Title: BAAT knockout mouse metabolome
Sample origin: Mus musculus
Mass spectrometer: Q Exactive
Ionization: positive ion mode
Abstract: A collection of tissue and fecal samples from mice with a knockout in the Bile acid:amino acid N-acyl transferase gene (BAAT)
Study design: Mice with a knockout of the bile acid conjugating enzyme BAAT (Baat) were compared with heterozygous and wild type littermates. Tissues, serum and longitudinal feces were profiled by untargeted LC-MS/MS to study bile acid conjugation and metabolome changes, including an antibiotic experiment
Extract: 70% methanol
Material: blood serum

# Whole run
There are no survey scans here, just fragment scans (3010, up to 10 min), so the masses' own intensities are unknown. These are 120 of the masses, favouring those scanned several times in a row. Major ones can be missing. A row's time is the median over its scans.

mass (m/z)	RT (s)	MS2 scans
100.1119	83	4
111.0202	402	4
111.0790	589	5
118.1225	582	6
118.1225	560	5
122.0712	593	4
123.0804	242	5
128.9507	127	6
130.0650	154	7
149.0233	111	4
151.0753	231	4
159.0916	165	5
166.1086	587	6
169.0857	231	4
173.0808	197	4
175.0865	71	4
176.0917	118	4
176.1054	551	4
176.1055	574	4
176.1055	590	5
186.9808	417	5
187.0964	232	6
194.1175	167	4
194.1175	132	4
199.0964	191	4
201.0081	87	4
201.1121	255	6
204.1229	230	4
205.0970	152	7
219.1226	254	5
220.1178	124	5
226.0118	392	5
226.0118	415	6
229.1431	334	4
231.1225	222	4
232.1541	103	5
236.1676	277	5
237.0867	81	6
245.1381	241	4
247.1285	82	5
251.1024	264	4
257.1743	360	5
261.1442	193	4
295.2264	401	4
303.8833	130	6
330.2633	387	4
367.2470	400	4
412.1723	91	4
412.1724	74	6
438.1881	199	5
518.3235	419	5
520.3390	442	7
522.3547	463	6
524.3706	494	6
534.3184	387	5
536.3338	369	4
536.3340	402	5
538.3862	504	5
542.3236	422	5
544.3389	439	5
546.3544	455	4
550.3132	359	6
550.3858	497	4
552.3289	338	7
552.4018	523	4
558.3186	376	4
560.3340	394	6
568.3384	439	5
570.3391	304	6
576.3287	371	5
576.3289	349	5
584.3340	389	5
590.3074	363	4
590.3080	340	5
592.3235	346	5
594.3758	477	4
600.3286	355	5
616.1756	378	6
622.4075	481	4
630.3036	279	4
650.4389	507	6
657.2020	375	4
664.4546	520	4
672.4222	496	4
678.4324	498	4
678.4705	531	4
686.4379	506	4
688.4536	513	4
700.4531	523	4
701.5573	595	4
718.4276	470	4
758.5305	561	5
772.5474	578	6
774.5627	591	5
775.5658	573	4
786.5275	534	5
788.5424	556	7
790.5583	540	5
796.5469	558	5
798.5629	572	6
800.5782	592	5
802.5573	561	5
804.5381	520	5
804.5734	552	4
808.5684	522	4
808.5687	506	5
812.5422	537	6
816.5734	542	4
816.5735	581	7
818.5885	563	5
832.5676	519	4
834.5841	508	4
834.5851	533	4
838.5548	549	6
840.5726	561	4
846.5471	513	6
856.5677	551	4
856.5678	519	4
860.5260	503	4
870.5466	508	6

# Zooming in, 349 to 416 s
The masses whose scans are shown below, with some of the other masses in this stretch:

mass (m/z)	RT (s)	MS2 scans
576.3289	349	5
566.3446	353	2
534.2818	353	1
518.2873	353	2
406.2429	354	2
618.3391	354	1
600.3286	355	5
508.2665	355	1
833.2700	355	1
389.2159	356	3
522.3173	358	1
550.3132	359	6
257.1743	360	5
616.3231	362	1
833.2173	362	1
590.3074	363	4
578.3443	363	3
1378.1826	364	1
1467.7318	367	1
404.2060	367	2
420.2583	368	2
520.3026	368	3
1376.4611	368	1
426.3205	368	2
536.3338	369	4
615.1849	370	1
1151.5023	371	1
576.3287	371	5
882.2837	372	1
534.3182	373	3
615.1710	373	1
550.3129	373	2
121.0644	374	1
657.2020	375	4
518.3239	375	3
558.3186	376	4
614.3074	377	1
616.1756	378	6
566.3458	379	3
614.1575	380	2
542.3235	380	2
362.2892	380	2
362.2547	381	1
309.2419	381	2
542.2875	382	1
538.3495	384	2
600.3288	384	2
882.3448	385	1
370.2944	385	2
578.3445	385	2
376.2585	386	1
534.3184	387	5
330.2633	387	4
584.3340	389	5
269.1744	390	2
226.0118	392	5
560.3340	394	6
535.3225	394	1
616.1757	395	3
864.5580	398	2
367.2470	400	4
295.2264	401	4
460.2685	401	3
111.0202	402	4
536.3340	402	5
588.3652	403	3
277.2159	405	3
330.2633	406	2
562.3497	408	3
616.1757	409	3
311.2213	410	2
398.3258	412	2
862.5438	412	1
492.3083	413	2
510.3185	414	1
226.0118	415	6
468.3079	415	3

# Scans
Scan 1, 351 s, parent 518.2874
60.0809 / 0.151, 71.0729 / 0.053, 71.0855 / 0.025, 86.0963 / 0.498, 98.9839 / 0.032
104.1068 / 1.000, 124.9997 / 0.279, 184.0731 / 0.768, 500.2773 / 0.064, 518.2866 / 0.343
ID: Candidate ion formulas, none certain: C25H45NO8P+, score 0.89. If right, neutral C25H44NO8P, [M+H]+. If C25H45NO8P+: peaks explained: 500.2773 C25H43NO7P+, 124.9997 C2H6O4P+, 104.1068 C5H14NO+, 86.0963 C5H12N+, 60.0809 C3H10N+. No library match.

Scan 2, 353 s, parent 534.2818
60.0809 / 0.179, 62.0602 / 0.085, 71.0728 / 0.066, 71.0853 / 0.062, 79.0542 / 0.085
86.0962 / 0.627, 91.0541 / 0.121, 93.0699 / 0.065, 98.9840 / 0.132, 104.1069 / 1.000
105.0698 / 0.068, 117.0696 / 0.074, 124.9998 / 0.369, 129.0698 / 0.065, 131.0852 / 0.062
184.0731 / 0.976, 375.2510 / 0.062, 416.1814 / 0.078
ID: Candidate ion formulas, none certain: C25H45NO9P+, score 0.58. If right, neutral C25H44NO9P, [M+H]+. If C25H45NO9P+: assigned product ions: 416.1814 C19H31NO7P+, 131.0852 C10H11+, 129.0698 C10H9+, 124.9998 C2H6O4P+, 117.0696 C9H9+, 105.0698 C8H9+, 104.1069 C5H14NO+, 98.9840 H4O4P+, 93.0699 C7H9+, 91.0541 C7H7+, 86.0962 C5H12N+, 79.0542 C6H7+, 71.0853 C5H11+, 62.0602 C2H8NO+, 60.0809 C3H10N+. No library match.

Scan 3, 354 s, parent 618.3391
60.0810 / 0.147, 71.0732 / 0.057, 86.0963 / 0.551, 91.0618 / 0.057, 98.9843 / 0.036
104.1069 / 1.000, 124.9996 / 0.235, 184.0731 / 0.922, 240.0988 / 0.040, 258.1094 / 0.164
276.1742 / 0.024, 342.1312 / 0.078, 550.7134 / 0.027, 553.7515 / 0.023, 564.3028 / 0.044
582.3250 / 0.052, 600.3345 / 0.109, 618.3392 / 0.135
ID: C30H53NO10P+; most likely C30H52NO10P as [M+H]+. No structure assigned. Likely class: Glycerophospholipids.
Peaks: 618.3392 C30H53NO10P+ precursor | 342.1312 C12H25NO8P+ | 258.1094 C8H21NO6P+ | 240.0988 C8H19NO5P+ | 124.9996 C2H6O4P+ | 104.1069 C5H14NO+ | 86.0963 C5H12N+ | 60.0810 C3H10N+

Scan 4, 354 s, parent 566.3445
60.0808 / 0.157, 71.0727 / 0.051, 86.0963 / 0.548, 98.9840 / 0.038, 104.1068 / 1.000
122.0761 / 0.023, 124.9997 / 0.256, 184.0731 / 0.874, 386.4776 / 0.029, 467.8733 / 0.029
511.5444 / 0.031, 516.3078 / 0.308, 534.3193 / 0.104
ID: Tentatively the lipid PC 19:1;O (C27H52NO9P, [M+H]+).
Peaks: 534.3193 C26H49NO8P+ | 516.3078 C26H47NO7P+ | 124.9997 C2H6O4P+ | 104.1068 C5H14NO+ | 86.0963 C5H12N+ | 60.0808 C3H10N+

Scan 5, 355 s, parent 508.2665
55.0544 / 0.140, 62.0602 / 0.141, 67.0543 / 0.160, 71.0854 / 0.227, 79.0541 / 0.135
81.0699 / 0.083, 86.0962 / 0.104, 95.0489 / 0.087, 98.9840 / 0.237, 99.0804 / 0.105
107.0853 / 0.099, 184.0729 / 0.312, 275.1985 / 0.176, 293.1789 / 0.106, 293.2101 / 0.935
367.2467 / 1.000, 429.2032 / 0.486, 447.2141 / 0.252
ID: Neutral losses: C2H8NO4P to 367.2467. Fragments with one fitting formula: 107.0853 C8H11+, 99.0804 C6H11O+, 95.0489 C6H7O+, 86.0962 C5H12N+, 81.0699 C6H9+, 79.0541 C6H7+, 71.0854 C5H11+, 67.0543 C5H7+, 62.0602 C2H8NO+, 55.0544 C4H7+. Candidate ion formulas, none certain: C28H39NNaO6+, score 0.44. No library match.

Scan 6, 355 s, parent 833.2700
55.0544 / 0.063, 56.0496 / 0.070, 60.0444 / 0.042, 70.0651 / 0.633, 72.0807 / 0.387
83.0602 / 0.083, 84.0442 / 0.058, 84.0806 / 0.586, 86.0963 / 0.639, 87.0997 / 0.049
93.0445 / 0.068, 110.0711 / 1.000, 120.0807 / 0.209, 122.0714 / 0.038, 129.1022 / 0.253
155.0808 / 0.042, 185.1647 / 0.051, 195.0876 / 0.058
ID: Fragments with one fitting formula: 129.1022 C6H13N2O+, 120.0807 C8H10N+, 110.0711 C5H8N3+, 93.0445 C5H5N2+, 86.0963 C5H12N+, 84.0806 C5H10N+, 84.0442 C4H6NO+, 83.0602 C4H7N2+, 72.0807 C4H10N+, 70.0651 C4H8N+, 56.0496 C3H6N+, 55.0544 C4H7+. Commonly read as 120.0807 (phenylalanine immonium), 110.0711 (histidine immonium), 86.0963 (leucine or isoleucine immonium), though other structures fit. No confident formula. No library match.

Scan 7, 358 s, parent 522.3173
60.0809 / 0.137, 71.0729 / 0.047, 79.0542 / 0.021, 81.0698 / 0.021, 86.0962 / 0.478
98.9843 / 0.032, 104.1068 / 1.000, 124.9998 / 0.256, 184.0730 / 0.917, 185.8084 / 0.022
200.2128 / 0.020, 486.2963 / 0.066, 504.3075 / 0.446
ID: Neutral losses: H2O to 504.3075. Candidate ion formulas, none certain: C25H49NO8P+, score 0.74. If right, neutral C25H48NO8P, [M+H]+. If C25H49NO8P+: fragments: 504.3075 C25H47NO7P+, 486.2963 C25H45NO6P+, 124.9998 C2H6O4P+, 104.1068 C5H14NO+, 86.0962 C5H12N+, 60.0809 C3H10N+. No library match.

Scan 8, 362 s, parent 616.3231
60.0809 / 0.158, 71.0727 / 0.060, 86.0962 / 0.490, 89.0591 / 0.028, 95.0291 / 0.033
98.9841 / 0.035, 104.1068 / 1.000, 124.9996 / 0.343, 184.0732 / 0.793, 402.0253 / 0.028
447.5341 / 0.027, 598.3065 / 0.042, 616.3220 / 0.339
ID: Tentatively the lipid LPC 22:6;O3 (C30H50NO10P, [M+H]+).
Peaks: 616.3220 C30H51NO10P+ precursor | 124.9996 C2H6O4P+ | 104.1068 C5H14NO+ | 86.0962 C5H12N+ | 60.0809 C3H10N+

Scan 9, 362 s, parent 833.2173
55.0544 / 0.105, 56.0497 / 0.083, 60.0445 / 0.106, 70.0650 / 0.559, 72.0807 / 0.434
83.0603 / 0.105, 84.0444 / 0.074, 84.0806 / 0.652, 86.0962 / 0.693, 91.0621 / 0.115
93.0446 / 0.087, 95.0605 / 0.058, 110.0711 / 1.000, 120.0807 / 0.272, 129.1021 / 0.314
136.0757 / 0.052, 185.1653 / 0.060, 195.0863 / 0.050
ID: Fragments with one fitting formula: 136.0757 C8H10NO+, 129.1021 C6H13N2O+, 120.0807 C8H10N+, 110.0711 C5H8N3+, 95.0605 C5H7N2+, 93.0446 C5H5N2+, 86.0962 C5H12N+, 84.0806 C5H10N+, 84.0444 C4H6NO+, 83.0603 C4H7N2+, 72.0807 C4H10N+, 70.0650 C4H8N+, 60.0445 C2H6NO+, 56.0497 C3H6N+, 55.0544 C4H7+. Commonly read as 120.0807 (phenylalanine immonium), 110.0711 (histidine immonium), 86.0962 (leucine or isoleucine immonium), though other structures fit. No confident formula. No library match.

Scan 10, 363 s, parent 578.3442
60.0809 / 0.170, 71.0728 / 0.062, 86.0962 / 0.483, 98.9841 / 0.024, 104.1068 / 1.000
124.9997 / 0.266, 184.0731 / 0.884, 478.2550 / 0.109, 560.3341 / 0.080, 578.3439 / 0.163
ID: Likely the lipid PC 20:2;O (C28H52NO9P, [M+H]+).
Peaks: 578.3439 C28H53NO9P+ precursor | 560.3341 C28H51NO8P+ | 478.2550 C22H41NO8P+ | 124.9997 C2H6O4P+ | 104.1068 C5H14NO+ | 86.0962 C5H12N+ | 60.0809 C3H10N+

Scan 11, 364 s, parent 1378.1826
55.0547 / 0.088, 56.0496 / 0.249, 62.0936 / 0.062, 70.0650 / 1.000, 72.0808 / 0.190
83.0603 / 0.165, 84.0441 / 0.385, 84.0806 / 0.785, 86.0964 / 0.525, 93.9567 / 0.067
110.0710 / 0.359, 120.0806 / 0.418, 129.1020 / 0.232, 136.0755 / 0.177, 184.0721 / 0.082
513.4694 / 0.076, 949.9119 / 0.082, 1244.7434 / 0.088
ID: Fragments with one fitting formula: 136.0755 C8H10NO+, 129.1020 C6H13N2O+, 120.0806 C8H10N+, 110.0710 C5H8N3+, 86.0964 C5H12N+, 84.0806 C5H10N+, 84.0441 C4H6NO+, 83.0603 C4H7N2+, 72.0808 C4H10N+, 70.0650 C4H8N+, 56.0496 C3H6N+, 55.0547 C4H7+. Commonly read as 136.0755 (tyrosine immonium), 120.0806 (phenylalanine immonium), 110.0710 (histidine immonium), though other structures fit. No confident formula. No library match.

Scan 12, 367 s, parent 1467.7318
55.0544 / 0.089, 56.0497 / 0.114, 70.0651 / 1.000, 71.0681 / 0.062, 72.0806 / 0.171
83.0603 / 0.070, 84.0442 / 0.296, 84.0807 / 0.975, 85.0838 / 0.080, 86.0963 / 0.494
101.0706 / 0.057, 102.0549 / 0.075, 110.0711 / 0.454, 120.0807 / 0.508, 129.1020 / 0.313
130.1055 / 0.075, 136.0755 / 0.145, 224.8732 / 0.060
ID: Fragments with one fitting formula: 136.0755 C8H10NO+, 129.1020 C6H13N2O+, 120.0807 C8H10N+, 110.0711 C5H8N3+, 102.0549 C4H8NO2+, 101.0706 C4H9N2O+, 86.0963 C5H12N+, 84.0807 C5H10N+, 84.0442 C4H6NO+, 83.0603 C4H7N2+, 72.0806 C4H10N+, 70.0651 C4H8N+, 56.0497 C3H6N+, 55.0544 C4H7+. Commonly read as 120.0807 (phenylalanine immonium), 110.0711 (histidine immonium), 86.0963 (leucine or isoleucine immonium), though other structures fit. No confident formula. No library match.

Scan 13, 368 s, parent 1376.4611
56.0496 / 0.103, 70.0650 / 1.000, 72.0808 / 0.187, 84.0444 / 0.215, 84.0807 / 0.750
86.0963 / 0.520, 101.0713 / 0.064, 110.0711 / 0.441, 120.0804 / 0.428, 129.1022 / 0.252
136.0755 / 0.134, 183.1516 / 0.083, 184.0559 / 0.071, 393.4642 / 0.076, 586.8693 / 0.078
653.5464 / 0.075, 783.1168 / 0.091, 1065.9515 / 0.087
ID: Fragments with one fitting formula: 136.0755 C8H10NO+, 129.1022 C6H13N2O+, 120.0804 C8H10N+, 110.0711 C5H8N3+, 101.0713 C4H9N2O+, 86.0963 C5H12N+, 84.0807 C5H10N+, 84.0444 C4H6NO+, 72.0808 C4H10N+, 70.0650 C4H8N+, 56.0496 C3H6N+. Commonly read as 120.0804 (phenylalanine immonium), 110.0711 (histidine immonium), 86.0963 (leucine or isoleucine immonium), though other structures fit. No confident formula. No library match.

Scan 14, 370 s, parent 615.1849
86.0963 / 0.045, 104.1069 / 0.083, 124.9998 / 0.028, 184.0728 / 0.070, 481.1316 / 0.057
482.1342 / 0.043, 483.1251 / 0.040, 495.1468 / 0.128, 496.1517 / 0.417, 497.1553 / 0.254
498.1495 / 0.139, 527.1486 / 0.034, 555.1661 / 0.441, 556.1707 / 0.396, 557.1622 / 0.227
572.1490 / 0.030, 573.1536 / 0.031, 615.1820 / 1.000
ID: Fragments with one fitting formula: 104.1069 C5H14NO+, 86.0963 C5H12N+. Commonly read as 104.1069 (choline), though other structures fit. No confident formula. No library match.

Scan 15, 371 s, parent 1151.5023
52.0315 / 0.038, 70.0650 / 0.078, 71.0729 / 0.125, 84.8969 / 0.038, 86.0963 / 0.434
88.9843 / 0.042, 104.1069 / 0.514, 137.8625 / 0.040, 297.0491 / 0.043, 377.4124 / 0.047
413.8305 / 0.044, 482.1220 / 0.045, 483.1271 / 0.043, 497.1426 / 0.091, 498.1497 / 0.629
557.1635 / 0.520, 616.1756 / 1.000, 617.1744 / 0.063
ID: Fragments with one fitting formula: 104.1069 C5H14NO+, 86.0963 C5H12N+, 70.0650 C4H8N+. Commonly read as 104.1069 (choline), 86.0963 (leucine or isoleucine immonium), though other structures fit. No confident formula. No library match.

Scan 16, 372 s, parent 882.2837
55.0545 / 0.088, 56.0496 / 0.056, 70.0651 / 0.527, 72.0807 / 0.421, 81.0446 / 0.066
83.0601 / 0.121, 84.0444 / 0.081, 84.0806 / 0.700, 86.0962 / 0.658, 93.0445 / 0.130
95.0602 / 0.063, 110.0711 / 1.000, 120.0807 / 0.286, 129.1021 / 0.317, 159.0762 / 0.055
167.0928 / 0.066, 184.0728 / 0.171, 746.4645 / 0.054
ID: Fragments with one fitting formula: 167.0928 C7H11N4O+, 159.0762 C6H11N2O3+, 129.1021 C6H13N2O+, 120.0807 C8H10N+, 110.0711 C5H8N3+, 95.0602 C5H7N2+, 93.0445 C5H5N2+, 86.0962 C5H12N+, 84.0806 C5H10N+, 84.0444 C4H6NO+, 83.0601 C4H7N2+, 81.0446 C4H5N2+, 72.0807 C4H10N+, 70.0651 C4H8N+, 56.0496 C3H6N+, 55.0545 C4H7+. Commonly read as 120.0807 (phenylalanine immonium), 110.0711 (histidine immonium), 84.0806 (lysine or pipecolate immonium), though other structures fit. No confident formula. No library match.

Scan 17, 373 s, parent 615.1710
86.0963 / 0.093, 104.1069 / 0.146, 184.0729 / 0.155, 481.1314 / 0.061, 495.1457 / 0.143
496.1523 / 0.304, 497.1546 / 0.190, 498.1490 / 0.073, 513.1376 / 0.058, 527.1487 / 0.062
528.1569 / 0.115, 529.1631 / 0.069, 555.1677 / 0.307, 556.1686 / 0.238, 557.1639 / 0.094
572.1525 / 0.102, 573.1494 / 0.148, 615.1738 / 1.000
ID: Fragments with one fitting formula: 104.1069 C5H14NO+, 86.0963 C5H12N+. Commonly read as 104.1069 (choline), though other structures fit. No confident formula. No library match.

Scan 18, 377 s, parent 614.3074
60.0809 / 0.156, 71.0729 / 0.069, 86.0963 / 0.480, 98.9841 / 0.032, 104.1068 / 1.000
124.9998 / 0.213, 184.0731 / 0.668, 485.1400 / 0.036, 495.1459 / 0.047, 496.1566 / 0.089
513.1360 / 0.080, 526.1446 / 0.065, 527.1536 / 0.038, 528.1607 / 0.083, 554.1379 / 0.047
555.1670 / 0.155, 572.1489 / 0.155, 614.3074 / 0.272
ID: Tentative composition C30H49NO10P+. Likely class: Glycerophospholipids.
Peaks: 614.3074 C30H49NO10P+ precursor | 124.9998 C2H6O4P+ | 104.1068 C5H14NO+ | 86.0963 C5H12N+ | 60.0809 C3H10N+

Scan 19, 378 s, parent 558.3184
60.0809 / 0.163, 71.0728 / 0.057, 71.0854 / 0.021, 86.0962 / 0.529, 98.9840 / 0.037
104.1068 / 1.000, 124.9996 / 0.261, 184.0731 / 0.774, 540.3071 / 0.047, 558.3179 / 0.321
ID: Tentatively the lipid LPC 20:5;O (C28H48NO8P, [M+H]+).
Peaks: 558.3179 C28H49NO8P+ precursor | 540.3071 C28H47NO7P+ | 124.9996 C2H6O4P+ | 104.1068 C5H14NO+ | 86.0962 C5H12N+ | 60.0809 C3H10N+

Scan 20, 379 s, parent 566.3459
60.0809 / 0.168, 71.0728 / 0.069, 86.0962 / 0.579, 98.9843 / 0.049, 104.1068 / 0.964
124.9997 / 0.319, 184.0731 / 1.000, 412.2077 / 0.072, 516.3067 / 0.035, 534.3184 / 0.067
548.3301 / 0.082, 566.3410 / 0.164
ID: Tentatively the lipid PC 19:1;O (C27H52NO9P, [M+H]+).
Peaks: 566.3410 C27H53NO9P+ precursor | 534.3184 C26H49NO8P+ | 412.2077 C17H35NO8P+ | 124.9997 C2H6O4P+ | 104.1068 C5H14NO+ | 98.9843 H4O4P+ | 86.0962 C5H12N+ | 60.0809 C3H10N+

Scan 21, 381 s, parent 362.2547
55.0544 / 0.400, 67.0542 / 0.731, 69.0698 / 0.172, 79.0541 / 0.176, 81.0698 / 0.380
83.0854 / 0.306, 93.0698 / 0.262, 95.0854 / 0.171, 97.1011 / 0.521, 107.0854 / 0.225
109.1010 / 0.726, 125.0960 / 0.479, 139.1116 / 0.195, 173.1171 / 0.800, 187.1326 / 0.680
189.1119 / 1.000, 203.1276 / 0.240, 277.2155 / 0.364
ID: Fragments with one fitting formula: 173.1171 C9H17O3+, 139.1116 C9H15O+, 125.0960 C8H13O+, 109.1010 C8H13+, 107.0854 C8H11+, 97.1011 C7H13+, 95.0854 C7H11+, 93.0698 C7H9+, 83.0854 C6H11+, 81.0698 C6H9+, 79.0541 C6H7+, 69.0698 C5H9+, 67.0542 C5H7+, 55.0544 C4H7+. No confident formula. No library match.

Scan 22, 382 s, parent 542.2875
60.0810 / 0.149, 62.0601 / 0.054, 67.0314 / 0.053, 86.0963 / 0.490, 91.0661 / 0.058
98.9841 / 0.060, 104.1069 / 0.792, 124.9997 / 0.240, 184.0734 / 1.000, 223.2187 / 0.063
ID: Candidate ion formulas, none certain: C27H45NO8P+, score 0.87. If C27H45NO8P+: peaks explained: 124.9997 C2H6O4P+, 104.1069 C5H14NO+, 98.9841 H4O4P+, 86.0963 C5H12N+, 62.0601 C2H8NO+, 60.0810 C3H10N+. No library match.

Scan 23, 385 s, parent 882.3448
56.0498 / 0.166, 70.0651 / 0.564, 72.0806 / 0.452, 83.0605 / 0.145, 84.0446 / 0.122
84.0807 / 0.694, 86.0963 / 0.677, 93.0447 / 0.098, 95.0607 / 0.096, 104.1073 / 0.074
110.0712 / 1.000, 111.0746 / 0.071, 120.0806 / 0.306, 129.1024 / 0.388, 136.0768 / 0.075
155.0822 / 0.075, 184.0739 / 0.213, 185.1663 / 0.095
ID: Fragments with one fitting formula: 129.1024 C6H13N2O+, 120.0806 C8H10N+, 110.0712 C5H8N3+, 104.1073 C5H14NO+, 95.0607 C5H7N2+, 93.0447 C5H5N2+, 86.0963 C5H12N+, 84.0807 C5H10N+, 84.0446 C4H6NO+, 83.0605 C4H7N2+, 72.0806 C4H10N+, 70.0651 C4H8N+, 56.0498 C3H6N+. Commonly read as 120.0806 (phenylalanine immonium), 110.0712 (histidine immonium), 84.0807 (lysine or pipecolate immonium), though other structures fit. No confident formula. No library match.

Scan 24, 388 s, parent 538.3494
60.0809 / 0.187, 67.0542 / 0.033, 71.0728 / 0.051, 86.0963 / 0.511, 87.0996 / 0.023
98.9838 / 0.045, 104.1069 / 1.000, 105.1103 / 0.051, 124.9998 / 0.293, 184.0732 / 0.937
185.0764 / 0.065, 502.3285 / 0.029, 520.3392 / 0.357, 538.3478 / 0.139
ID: Likely the lipid LPC 18:1;O (C26H52NO8P, [M+H]+).
Peaks: 538.3478 C26H53NO8P+ precursor | 520.3392 C26H51NO7P+ | 124.9998 C2H6O4P+ | 104.1069 C5H14NO+ | 98.9838 H4O4P+ | 86.0963 C5H12N+ | 60.0809 C3H10N+

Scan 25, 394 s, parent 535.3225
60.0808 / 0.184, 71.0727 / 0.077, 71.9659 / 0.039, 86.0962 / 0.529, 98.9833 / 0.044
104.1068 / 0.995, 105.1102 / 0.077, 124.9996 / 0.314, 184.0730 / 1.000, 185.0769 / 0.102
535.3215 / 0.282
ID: Likely the lipid PC 18:2 (C26H48NO8P, [M+H]+). What was isolated is the M+1 isotope of that ion.

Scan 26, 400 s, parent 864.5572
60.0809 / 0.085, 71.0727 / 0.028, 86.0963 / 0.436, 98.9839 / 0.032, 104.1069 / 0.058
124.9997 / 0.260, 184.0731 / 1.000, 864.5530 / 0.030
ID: Fragments with one fitting formula: 104.1069 C5H14NO+, 86.0963 C5H12N+, 60.0809 C3H10N+. No confident formula. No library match.

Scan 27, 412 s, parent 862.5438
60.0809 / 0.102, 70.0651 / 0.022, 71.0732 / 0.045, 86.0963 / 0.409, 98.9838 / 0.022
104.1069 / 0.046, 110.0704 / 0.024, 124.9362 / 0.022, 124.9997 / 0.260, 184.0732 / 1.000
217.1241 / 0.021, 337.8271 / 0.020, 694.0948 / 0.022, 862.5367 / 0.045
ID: Fragments with one fitting formula: 86.0963 C5H12N+, 60.0809 C3H10N+. No confident formula. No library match.

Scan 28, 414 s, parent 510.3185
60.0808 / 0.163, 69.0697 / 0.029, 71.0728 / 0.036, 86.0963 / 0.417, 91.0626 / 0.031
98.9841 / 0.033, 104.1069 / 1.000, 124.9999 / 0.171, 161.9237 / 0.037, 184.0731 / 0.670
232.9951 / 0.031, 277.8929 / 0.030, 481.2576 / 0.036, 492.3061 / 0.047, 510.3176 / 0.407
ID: Tentatively the lipid LPC 16:1;O (C24H48NO8P, [M+H]+).
Peaks: 510.3176 C24H49NO8P+ precursor | 492.3061 C24H47NO7P+ | 124.9999 C2H6O4P+ | 104.1069 C5H14NO+ | 86.0963 C5H12N+ | 60.0808 C3H10N+

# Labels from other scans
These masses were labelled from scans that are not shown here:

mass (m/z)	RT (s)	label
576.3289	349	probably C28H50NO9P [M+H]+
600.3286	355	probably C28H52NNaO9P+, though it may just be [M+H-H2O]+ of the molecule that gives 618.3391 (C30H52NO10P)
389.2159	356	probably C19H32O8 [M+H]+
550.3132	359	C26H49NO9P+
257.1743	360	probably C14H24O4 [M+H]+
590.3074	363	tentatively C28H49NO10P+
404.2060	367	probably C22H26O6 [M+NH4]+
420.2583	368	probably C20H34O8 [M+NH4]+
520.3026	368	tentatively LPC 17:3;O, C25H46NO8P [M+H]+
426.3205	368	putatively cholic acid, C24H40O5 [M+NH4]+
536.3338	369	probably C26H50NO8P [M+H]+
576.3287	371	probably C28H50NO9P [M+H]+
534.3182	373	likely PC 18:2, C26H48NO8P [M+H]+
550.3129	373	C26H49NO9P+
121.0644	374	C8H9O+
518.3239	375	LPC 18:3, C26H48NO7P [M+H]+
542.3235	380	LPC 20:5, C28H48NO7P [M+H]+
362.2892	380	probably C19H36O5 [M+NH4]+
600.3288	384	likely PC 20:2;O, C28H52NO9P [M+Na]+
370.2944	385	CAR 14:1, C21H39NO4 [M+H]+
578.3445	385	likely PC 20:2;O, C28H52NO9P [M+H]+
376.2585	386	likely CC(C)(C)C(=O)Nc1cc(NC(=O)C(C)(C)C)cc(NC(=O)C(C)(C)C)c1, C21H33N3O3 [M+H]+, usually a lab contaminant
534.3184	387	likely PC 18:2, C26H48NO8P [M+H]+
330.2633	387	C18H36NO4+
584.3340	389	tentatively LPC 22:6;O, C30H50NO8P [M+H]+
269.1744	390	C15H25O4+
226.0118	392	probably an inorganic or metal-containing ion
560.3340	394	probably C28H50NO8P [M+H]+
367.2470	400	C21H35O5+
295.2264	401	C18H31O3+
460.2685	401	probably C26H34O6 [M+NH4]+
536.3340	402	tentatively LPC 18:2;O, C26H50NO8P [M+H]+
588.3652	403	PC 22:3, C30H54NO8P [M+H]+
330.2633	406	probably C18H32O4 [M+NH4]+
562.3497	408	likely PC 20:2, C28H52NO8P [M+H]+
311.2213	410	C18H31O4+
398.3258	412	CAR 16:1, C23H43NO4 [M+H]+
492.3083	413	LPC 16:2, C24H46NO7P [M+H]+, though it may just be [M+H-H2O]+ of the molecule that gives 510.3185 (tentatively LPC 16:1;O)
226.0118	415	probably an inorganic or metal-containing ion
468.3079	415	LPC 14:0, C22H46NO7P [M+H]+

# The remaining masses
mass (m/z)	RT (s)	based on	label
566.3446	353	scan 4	tentatively PC 19:1;O, C27H52NO9P [M+H]+
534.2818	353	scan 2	unknown
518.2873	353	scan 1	unknown
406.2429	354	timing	probably [M+NH4]+ of the molecule that gives 389.2159 (C19H32O8)
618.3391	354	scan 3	probably C30H52NO10P [M+H]+
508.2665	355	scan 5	unknown
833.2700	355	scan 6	unknown
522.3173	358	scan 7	unknown
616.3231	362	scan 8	tentatively LPC 22:6;O3, C30H50NO10P [M+H]+
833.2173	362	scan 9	unknown
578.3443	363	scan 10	likely PC 20:2;O, C28H52NO9P [M+H]+
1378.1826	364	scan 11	unknown
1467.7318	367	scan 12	unknown
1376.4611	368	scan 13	unknown
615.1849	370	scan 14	unknown
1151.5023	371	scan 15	unknown
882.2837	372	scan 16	unknown
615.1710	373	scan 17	unknown
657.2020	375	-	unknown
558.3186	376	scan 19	tentatively LPC 20:5;O, C28H48NO8P [M+H]+
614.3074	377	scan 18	tentatively C30H49NO10P+
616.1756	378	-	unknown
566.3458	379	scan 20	tentatively PC 19:1;O, C27H52NO9P [M+H]+
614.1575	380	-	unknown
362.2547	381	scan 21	unknown
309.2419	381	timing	probably [M+H-2H2O]+ of the molecule that gives 362.2892 (C19H36O5)
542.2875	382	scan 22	unknown
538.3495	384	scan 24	likely LPC 18:1;O, C26H52NO8P [M+H]+
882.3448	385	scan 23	unknown
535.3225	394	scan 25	perhaps an isotope peak of C26H49NO8P+
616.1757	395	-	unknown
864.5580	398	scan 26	unknown
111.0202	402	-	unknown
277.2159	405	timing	probably [M+H-2H2O]+ of the molecule that gives 330.2633 (C18H32O4)
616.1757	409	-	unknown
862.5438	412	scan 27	unknown
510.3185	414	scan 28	tentatively LPC 16:1;O, C24H48NO8P [M+H]+

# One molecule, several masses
- At 356 s, 2 masses probably come from one molecule, C19H32O8: 389.2159 [M+H]+ and 406.2429 [M+NH4]+.
- At 380 s, 2 masses probably come from one molecule, C19H36O5: 362.2892 [M+NH4]+ and 309.2419 [M+H-2H2O]+.
- At 406 s, 2 masses probably come from one molecule, C18H32O4: 330.2633 [M+NH4]+ and 277.2159 [M+H-2H2O]+.